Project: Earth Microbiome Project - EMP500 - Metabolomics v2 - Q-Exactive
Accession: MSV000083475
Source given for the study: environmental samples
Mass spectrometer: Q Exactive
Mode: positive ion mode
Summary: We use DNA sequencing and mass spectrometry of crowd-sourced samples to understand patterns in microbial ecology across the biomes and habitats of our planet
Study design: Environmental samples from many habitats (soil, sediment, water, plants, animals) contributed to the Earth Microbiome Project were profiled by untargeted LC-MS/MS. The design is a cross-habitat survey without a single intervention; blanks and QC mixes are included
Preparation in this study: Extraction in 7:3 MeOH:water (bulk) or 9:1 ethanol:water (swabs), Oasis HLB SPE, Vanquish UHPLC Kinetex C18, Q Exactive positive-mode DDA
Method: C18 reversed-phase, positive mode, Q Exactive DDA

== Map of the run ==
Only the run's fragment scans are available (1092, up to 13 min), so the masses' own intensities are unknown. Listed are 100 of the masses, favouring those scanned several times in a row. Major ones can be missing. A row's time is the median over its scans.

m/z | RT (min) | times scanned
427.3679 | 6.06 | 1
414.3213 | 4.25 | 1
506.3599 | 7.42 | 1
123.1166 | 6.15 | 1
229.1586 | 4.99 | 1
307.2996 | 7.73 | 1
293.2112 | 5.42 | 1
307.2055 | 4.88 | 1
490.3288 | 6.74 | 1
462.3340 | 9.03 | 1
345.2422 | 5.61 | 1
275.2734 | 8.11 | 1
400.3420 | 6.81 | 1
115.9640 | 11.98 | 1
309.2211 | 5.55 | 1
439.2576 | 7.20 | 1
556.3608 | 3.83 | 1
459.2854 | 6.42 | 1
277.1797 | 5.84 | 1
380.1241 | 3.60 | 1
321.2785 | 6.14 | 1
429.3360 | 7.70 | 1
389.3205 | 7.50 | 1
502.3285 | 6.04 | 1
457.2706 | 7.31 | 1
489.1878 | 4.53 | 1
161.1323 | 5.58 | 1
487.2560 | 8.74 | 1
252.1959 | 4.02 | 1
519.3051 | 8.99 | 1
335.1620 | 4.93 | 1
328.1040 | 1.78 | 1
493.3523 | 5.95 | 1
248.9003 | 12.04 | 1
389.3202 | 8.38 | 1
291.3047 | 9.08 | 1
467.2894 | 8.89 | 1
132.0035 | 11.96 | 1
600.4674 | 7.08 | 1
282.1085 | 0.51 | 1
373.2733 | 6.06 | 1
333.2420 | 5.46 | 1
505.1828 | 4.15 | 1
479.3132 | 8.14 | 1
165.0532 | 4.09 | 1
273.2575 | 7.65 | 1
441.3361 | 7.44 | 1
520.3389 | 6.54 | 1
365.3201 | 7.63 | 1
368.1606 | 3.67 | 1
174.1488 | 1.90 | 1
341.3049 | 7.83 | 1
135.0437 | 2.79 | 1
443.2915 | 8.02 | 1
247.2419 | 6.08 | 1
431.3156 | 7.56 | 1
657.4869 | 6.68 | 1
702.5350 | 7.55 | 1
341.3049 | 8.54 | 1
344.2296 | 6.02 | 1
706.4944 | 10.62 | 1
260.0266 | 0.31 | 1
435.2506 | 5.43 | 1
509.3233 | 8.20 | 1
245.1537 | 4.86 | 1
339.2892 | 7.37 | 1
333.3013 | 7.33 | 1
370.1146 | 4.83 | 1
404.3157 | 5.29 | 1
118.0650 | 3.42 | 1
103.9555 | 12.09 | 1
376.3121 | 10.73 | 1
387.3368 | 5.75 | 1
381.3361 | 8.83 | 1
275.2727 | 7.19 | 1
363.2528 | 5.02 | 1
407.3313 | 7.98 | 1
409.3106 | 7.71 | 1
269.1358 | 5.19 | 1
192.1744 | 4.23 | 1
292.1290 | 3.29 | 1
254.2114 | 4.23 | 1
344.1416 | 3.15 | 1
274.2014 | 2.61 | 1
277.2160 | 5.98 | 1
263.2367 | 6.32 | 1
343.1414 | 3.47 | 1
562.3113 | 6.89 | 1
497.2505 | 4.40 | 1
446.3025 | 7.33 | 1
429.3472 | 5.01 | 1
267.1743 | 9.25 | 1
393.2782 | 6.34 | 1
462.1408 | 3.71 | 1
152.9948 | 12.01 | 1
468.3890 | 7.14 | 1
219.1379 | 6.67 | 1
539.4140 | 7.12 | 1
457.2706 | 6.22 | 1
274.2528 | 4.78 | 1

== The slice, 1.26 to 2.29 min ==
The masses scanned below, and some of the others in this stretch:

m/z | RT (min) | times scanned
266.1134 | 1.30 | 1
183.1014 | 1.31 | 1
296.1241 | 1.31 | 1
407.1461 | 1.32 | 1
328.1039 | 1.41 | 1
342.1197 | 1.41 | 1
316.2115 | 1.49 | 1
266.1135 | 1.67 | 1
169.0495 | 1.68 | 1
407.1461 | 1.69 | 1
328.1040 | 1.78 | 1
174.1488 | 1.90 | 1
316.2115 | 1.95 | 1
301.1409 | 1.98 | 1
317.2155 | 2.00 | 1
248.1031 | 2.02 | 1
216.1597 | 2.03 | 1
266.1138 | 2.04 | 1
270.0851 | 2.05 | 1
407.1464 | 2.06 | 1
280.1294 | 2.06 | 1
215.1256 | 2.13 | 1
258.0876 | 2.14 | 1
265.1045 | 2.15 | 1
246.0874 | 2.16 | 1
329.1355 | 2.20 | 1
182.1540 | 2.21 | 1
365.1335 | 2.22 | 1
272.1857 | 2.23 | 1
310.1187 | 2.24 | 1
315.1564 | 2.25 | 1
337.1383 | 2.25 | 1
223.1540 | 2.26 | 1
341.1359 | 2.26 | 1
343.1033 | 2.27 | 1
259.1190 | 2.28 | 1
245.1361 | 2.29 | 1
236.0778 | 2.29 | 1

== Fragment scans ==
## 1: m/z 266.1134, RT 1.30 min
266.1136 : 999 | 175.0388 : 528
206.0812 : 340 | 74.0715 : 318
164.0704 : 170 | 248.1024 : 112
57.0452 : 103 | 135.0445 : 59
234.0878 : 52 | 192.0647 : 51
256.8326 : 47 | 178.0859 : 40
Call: C12H16N3O4+; most likely C12H15N3O4 as [M+H]+. No structure assigned. Confidence 0.95.
Annotated peaks: 57.0452: C2H5N2+ | 135.0445: C8H7O2+ loss of C4H9N3O2 | 164.0704: C9H10NO2+ loss of C3H6N2O2 | 175.0388: C10H7O3+ loss of C2H9N3O | 178.0859: C10H12NO2+ loss of C2H4N2O2 | 192.0647: C10H10NO3+ loss of C2H6N2O | 206.0812: C11H12NO3+ loss of CH4N2O | 234.0878: C11H12N3O3+ loss of CH4O | 248.1024: C12H14N3O3+ loss of H2O | 266.1136: precursor

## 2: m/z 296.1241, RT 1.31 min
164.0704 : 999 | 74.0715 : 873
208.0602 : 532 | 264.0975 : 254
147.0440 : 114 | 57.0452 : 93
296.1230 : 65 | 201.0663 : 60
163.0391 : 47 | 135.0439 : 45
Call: C13H18N3O5+; most likely C13H17N3O5 as [M+H]+. No structure assigned. Confidence 0.73.
Annotated peaks: 57.0452: C2H5N2+ | 135.0439: C8H7O2+ loss of C5H11N3O3 | 147.0440: C9H7O2+ loss of C4H11N3O3 | 163.0391: C9H7O3+ loss of C4H11N3O2 | 164.0704: C9H10NO2+ loss of C4H8N2O3 | 201.0663: C11H9N2O2+ | 208.0602: C10H10NO4+ loss of C3H8N2O | 264.0975: C12H14N3O4+ loss of CH4O | 296.1230: precursor

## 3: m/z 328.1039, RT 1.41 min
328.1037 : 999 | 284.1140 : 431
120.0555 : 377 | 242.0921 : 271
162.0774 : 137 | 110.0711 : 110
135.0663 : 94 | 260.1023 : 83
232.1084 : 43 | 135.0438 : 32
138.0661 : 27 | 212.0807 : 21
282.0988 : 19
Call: C15H14N5O4+; most likely C15H13N5O4 as [M+H]+. No structure assigned. Confidence 0.98.
Annotated peaks: 110.0711: C5H8N3+ | 120.0555: C6H6N3+ | 135.0438: C8H7O2+ loss of C7H7N5O2 | 135.0663: C6H7N4+ loss of C9H7NO4 | 138.0661: C6H8N3O+ loss of C9H6N2O3 | 162.0774: C7H8N5+ loss of C8H6O4 | 212.0807: C12H10N3O+ loss of C3H4N2O3 | 232.1084: C12H14N3O2+ loss of C3N2O2 | 242.0921: C13H12N3O2+ loss of C2H2N2O2 | 260.1023: C13H14N3O3+ loss of C2N2O | 282.0988: C14H12N5O2+ loss of CH2O2 | 284.1140: C14H14N5O2+ loss of CO2 | 328.1037: precursor

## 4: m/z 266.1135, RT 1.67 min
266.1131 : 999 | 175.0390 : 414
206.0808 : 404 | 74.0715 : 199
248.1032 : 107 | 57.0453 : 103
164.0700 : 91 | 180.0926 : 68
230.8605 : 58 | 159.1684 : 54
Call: C12H16N3O4+; most likely C12H15N3O4 as [M+H]+. No structure assigned. Confidence 0.93.
Annotated peaks: 57.0453: C2H5N2+ | 164.0700: C9H10NO2+ loss of C3H6N2O2 | 175.0390: C10H7O3+ loss of C2H9N3O | 206.0808: C11H12NO3+ loss of CH4N2O | 248.1032: C12H14N3O3+ loss of H2O | 266.1131: precursor

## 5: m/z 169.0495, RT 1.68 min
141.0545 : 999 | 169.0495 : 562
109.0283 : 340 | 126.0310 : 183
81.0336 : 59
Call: C8H9O4+; most likely C8H8O4 as [M+H]+. No structure assigned. Confidence 0.84.
Annotated peaks: 81.0336: C5H5O+ loss of C3H4O3 | 109.0283: C6H5O2+ loss of C2H4O2 | 126.0310: C6H6O3+• | 141.0545: C7H9O3+ loss of CO | 169.0495: precursor

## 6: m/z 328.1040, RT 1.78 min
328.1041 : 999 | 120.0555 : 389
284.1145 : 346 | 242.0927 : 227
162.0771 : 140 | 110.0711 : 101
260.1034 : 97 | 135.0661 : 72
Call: C15H14N5O4+; most likely C15H13N5O4 as [M+H]+. No structure assigned. Confidence 0.98.
Annotated peaks: 110.0711: C5H8N3+ | 120.0555: C6H6N3+ | 135.0661: C6H7N4+ loss of C9H7NO4 | 162.0771: C7H8N5+ loss of C8H6O4 | 242.0927: C13H12N3O2+ loss of C2H2N2O2 | 260.1034: C13H14N3O3+ loss of C2N2O | 284.1145: C14H14N5O2+ loss of CO2 | 328.1041: precursor

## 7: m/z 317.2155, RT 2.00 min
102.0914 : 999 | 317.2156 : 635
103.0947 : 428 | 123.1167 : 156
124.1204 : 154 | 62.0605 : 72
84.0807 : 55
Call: C16H30NO5+; most likely C16H29NO5 as [M+H]+. No structure assigned. What was isolated is the M+1 isotope of that ion. Confidence 0.83.

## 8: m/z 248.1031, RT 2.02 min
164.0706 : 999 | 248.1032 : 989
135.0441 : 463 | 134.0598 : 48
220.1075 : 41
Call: C12H14N3O3+; most likely C12H13N3O3 as [M+H]+. No structure assigned. Confidence 0.89.
Structure candidates for C12H13N3O3 [M+H]+, most likely first: CN=C1NC(=O)C(Cc2ccc3c(c2)OCO3)N1 (in silico) 16% | CN1C(=N)NC(=O)C1Cc1ccc2c(c1)OCO2 (in silico) 5% | CN=C1NC(=O)C(C)(c2ccc3c(c2)OCO3)N1 4% | not listed 75%
Annotated peaks: 134.0598: C8H8NO+ loss of C4H6N2O2 | 135.0441: C8H7O2+ loss of C4H7N3O | 164.0706: C9H10NO2+ loss of C3H4N2O | 220.1075: C11H14N3O2+ loss of CO | 248.1032: precursor

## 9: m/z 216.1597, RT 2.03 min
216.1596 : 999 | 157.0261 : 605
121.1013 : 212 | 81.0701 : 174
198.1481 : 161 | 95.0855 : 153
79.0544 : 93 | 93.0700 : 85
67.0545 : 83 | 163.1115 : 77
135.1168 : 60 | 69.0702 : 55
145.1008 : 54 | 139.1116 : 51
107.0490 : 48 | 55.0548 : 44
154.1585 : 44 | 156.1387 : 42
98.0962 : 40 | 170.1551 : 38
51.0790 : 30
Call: Tentative composition C11H22NO3+. Confidence 0.62.
Annotated peaks: 55.0548: C4H7+ loss of C7H15NO3 | 67.0545: C5H7+ loss of C6H15NO3 | 69.0702: C5H9+ loss of C6H13NO3 | 79.0544: C6H7+ | 81.0701: C6H9+ loss of C5H13NO3 | 93.0700: C7H9+ | 95.0855: C7H11+ loss of C4H11NO3 | 98.0962: C6H12N+ loss of C5H10O3 | 107.0490: C7H7O+ | 135.1168: C10H15+ | 139.1116: C9H15O+ loss of C2H7NO2 | 145.1008: C11H13+ | 154.1585: C10H20N+ loss of CH2O3 | 156.1387: C9H18NO+ loss of C2H4O2 | 163.1115: C11H15O+ loss of 2 H2O + NH3 | 198.1481: C11H20NO2+ loss of H2O | 216.1596: precursor

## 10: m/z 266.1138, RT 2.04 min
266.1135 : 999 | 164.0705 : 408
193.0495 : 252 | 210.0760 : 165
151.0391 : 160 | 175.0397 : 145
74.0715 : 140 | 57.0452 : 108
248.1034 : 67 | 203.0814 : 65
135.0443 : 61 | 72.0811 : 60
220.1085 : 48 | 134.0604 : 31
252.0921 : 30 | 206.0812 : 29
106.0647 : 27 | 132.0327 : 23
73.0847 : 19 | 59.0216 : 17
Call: C12H16N3O4+; most likely C12H15N3O4 as [M+H]+. No structure assigned. Confidence 0.98. Class: Carboxylic acids and derivatives.
Annotated peaks: 57.0452: C2H5N2+ | 72.0811: C4H10N+ loss of C8H6N2O4 | 106.0647: C7H8N+ loss of C5H8N2O4 | 134.0604: C8H8NO+ loss of C4H8N2O3 | 135.0443: C8H7O2+ loss of C4H9N3O2 | 151.0391: C8H7O3+ loss of C4H9N3O | 164.0705: C9H10NO2+ loss of C3H6N2O2 | 175.0397: C10H7O3+ loss of C2H9N3O | 193.0495: C10H9O4+ loss of C2H7N3 | 203.0814: C11H11N2O2+ loss of CH5NO2 | 206.0812: C11H12NO3+ loss of CH4N2O | 210.0760: C10H12NO4+ loss of C2H4N2 | 220.1085: C11H14N3O2+ loss of CH2O2 | 248.1034: C12H14N3O3+ loss of H2O | 266.1135: precursor

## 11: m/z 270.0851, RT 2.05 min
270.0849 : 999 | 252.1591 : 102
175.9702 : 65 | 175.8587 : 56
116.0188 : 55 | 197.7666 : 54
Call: Comes out with scan 8, and the two masses fit one molecule, C12H13N3O3, as [M+H]+ there and [M+Na]+ here. The ion is then C12H13N3NaO3+.

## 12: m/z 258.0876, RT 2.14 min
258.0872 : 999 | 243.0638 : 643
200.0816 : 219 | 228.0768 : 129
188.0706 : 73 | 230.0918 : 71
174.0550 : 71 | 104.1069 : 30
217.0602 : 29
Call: C13H12N3O3+; most likely C13H11N3O3 as [M+H]+. No structure assigned. Confidence 0.88.
Annotated peaks: 174.0550: C10H8NO2+ loss of C3H4N2O | 188.0706: C11H10NO2+ loss of C2H2N2O | 200.0816: C11H10N3O+ loss of C2H2O2 | 217.0602: C11H9N2O3+ loss of C2H3N | 228.0768: C12H10N3O2+ loss of CH2O | 230.0918: C12H12N3O2+ loss of CO | 243.0638: C12H9N3O3+• | 258.0872: precursor

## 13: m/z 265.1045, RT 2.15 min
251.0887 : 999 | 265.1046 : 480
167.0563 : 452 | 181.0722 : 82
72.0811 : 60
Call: The ion is C12H18NaO5+. This ion alone may not settle the call. Confidence 0.93.
Annotated peaks: 251.0887: C11H16NaO5+ loss of CH2 | 265.1046: precursor

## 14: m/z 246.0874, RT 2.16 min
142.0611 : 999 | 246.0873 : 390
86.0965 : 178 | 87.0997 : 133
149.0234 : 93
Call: Formula candidates: C12H12N3O3+ 0.87. The first would be C12H11N3O3 as [M+H]+. Assuming C12H12N3O3+: assigned product ions: 149.0234 C8H5O3+, 142.0611 C5H8N3O2+. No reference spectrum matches.

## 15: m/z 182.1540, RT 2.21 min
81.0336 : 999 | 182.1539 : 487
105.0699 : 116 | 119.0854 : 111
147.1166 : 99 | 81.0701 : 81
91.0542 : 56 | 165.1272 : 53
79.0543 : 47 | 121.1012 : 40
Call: The ion is C11H20NO+. Confidence 0.97.
Annotated peaks: 79.0543: C6H7+ loss of C5H13NO | 81.0336: C5H5O+ loss of C6H15N | 81.0701: C6H9+ loss of C5H11NO | 91.0542: C7H7+ | 105.0699: C8H9+ | 119.0854: C9H11+ | 147.1166: C11H15+ loss of H2O + NH3 | 165.1272: C11H17O+ loss of NH3 | 182.1539: precursor

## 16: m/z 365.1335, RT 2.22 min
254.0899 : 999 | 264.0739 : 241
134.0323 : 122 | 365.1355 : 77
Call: Formula candidates: C17H21N2O7+ 0.19. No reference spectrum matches.

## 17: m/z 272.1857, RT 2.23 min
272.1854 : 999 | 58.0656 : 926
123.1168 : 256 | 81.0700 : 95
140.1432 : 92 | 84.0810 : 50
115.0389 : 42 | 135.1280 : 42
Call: C14H26NO4+; most likely C14H25NO4 as [M+H]+. No structure assigned. Confidence 0.98.
Structure candidates for C14H25NO4 [M+H]+, most likely first: COC(=O)CCC(=O)OC1CC(C)(C)NC(C)(C)C1 25% | CC1(C)CC(OC(=O)CCCC(=O)O)CC(C)(C)N1 23% | CC(CC(=O)OC1CC(C)(C)NC(C)(C)C1)C(=O)O 4% | not listed 48%
Annotated peaks: 58.0656: C3H8N+ | 81.0700: C6H9+ loss of C8H17NO4 | 84.0810: C5H10N+ loss of C9H16O4 | 115.0389: C5H7O3+ loss of C9H19NO | 123.1168: C9H15+ loss of C5H11NO4 | 140.1432: C9H18N+ loss of C5H8O4 | 272.1854: precursor

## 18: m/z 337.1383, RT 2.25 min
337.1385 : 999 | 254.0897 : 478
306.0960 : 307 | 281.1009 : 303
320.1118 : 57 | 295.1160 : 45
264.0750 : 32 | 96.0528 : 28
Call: C15H18N6NaO2+; most likely C15H18N6O2 as [M+Na]+. No structure assigned. This ion alone may not settle the call. Confidence 0.78.
Annotated peaks: 254.0897: C12H13N3NaO2+ loss of C3H5N3 | 264.0750: C13H11N3NaO2+ loss of C2H7N3 | 281.1009: C13H14N4NaO2+ loss of C2H4N2 | 295.1160: C14H16N4NaO2+ loss of CH2N2 | 306.0960: C14H13N5NaO2+ loss of CH5N | 320.1118: C15H15N5NaO2+ loss of NH3 | 337.1385: precursor

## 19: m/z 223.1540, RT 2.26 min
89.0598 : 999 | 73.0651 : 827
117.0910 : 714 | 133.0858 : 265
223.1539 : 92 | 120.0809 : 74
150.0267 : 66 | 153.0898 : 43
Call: [M+H]+ of C10H22O5, probably 3,6,9,12-Tetraoxatetradecan-1-ol, CCOCCOCCOCCOCCO. Confidence 0.80. Class: Organooxygen compounds.
Structure candidates for C10H22O5 [M+H]+, most likely first: 3,6,9,12-Tetraoxatetradecan-1-ol, CCOCCOCCOCCOCCO 80% | not listed 20%
Annotated peaks: 73.0651: C4H9O+ loss of C6H14O4 | 89.0598: C4H9O2+ loss of C6H14O3 | 117.0910: C6H13O2+ loss of C4H10O3 | 133.0858: C6H13O3+ loss of C4H10O2 | 223.1539: precursor

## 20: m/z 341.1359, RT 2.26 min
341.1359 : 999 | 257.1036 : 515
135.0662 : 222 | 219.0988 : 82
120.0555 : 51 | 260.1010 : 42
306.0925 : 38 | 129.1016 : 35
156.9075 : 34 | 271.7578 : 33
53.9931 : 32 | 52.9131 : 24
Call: C16H17N6O3+; most likely C16H16N6O3 as [M+H]+. No structure assigned. Confidence 0.95. Class: Carboxylic acids and derivatives.
Structure candidates for C16H16N6O3 [M+H]+, most likely first: clathridimine, CN1C(=N)NC(=Nc2nc(Cc3ccc4c(c3)OCO4)cn2C)C1=O 45% | not listed 55%
Annotated peaks: 120.0555: C6H6N3+ | 135.0662: C6H7N4+ | 219.0988: C9H11N6O+ loss of C7H6O2 | 257.1036: C13H13N4O2+ loss of C3H4N2O | 341.1359: precursor

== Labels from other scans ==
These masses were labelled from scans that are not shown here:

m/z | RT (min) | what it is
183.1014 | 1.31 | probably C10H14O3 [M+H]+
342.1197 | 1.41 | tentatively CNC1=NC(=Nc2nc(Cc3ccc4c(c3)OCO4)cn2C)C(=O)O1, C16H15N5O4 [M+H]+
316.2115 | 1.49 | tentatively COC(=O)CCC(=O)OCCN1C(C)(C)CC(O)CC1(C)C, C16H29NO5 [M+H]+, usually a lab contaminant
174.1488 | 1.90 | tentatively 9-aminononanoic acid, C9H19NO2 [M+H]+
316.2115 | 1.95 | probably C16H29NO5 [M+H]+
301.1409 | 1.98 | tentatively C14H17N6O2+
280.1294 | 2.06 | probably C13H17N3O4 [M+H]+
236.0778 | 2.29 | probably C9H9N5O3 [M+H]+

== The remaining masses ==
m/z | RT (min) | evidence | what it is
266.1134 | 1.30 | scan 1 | probably C12H15N3O4 [M+H]+
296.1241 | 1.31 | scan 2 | probably C13H17N3O5 [M+H]+
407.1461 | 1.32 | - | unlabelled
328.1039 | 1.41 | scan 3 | probably C15H13N5O4 [M+H]+
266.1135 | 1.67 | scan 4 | probably C12H15N3O4 [M+H]+
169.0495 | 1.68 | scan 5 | probably C8H8O4 [M+H]+
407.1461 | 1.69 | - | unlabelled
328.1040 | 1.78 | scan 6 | probably C15H13N5O4 [M+H]+
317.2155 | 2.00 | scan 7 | perhaps an isotope peak of C16H30NO5+
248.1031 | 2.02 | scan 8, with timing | probably [M+H-H2O]+ of the molecule that gives 266.1138 (C12H15N3O4)
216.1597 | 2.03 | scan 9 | tentatively C11H22NO3+
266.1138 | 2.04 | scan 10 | probably C12H15N3O4 [M+H]+
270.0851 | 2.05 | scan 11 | tentatively C12H13N3NaO3+
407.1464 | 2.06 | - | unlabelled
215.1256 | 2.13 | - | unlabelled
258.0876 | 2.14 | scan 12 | probably C13H11N3O3 [M+H]+
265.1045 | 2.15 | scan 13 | probably C12H18NaO5+
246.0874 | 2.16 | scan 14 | unlabelled
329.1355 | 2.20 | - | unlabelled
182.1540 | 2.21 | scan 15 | C11H20NO+
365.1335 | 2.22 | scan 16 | unlabelled
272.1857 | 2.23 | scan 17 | probably C14H25NO4 [M+H]+
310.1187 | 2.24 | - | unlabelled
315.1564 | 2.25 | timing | probably [M+H]+ of the molecule that gives 337.1383 (C15H18N6O2)
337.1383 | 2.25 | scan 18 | probably C15H18N6O2 [M+Na]+
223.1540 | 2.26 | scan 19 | likely 3,6,9,12-Tetraoxatetradecan-1-ol, C10H22O5 [M+H]+, usually a lab contaminant
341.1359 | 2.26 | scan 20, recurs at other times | probably C16H16N6O3 [M+H]+ (perhaps background, or a peak's tail)
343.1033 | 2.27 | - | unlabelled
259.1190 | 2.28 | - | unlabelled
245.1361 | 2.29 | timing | probably [M+Na]+ of the molecule that gives 223.1540 (likely 3,6,9,12-Tetraoxatetradecan-1-ol), usually a lab contaminant

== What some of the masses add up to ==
- At 2.04 min, 2 masses probably come from one molecule, C12H15N3O4: 266.1138 [M+H]+ and 248.1031 [M+H-H2O]+.
- At 2.25 min, 2 masses probably come from one molecule, C15H18N6O2: 337.1383 [M+Na]+ and 315.1564 [M+H]+.
- At 2.26 min, 2 masses probably come from one molecule, likely 3,6,9,12-Tetraoxatetradecan-1-ol (C10H22O5), usually a lab contaminant: 223.1540 [M+H]+ and 245.1361 [M+Na]+.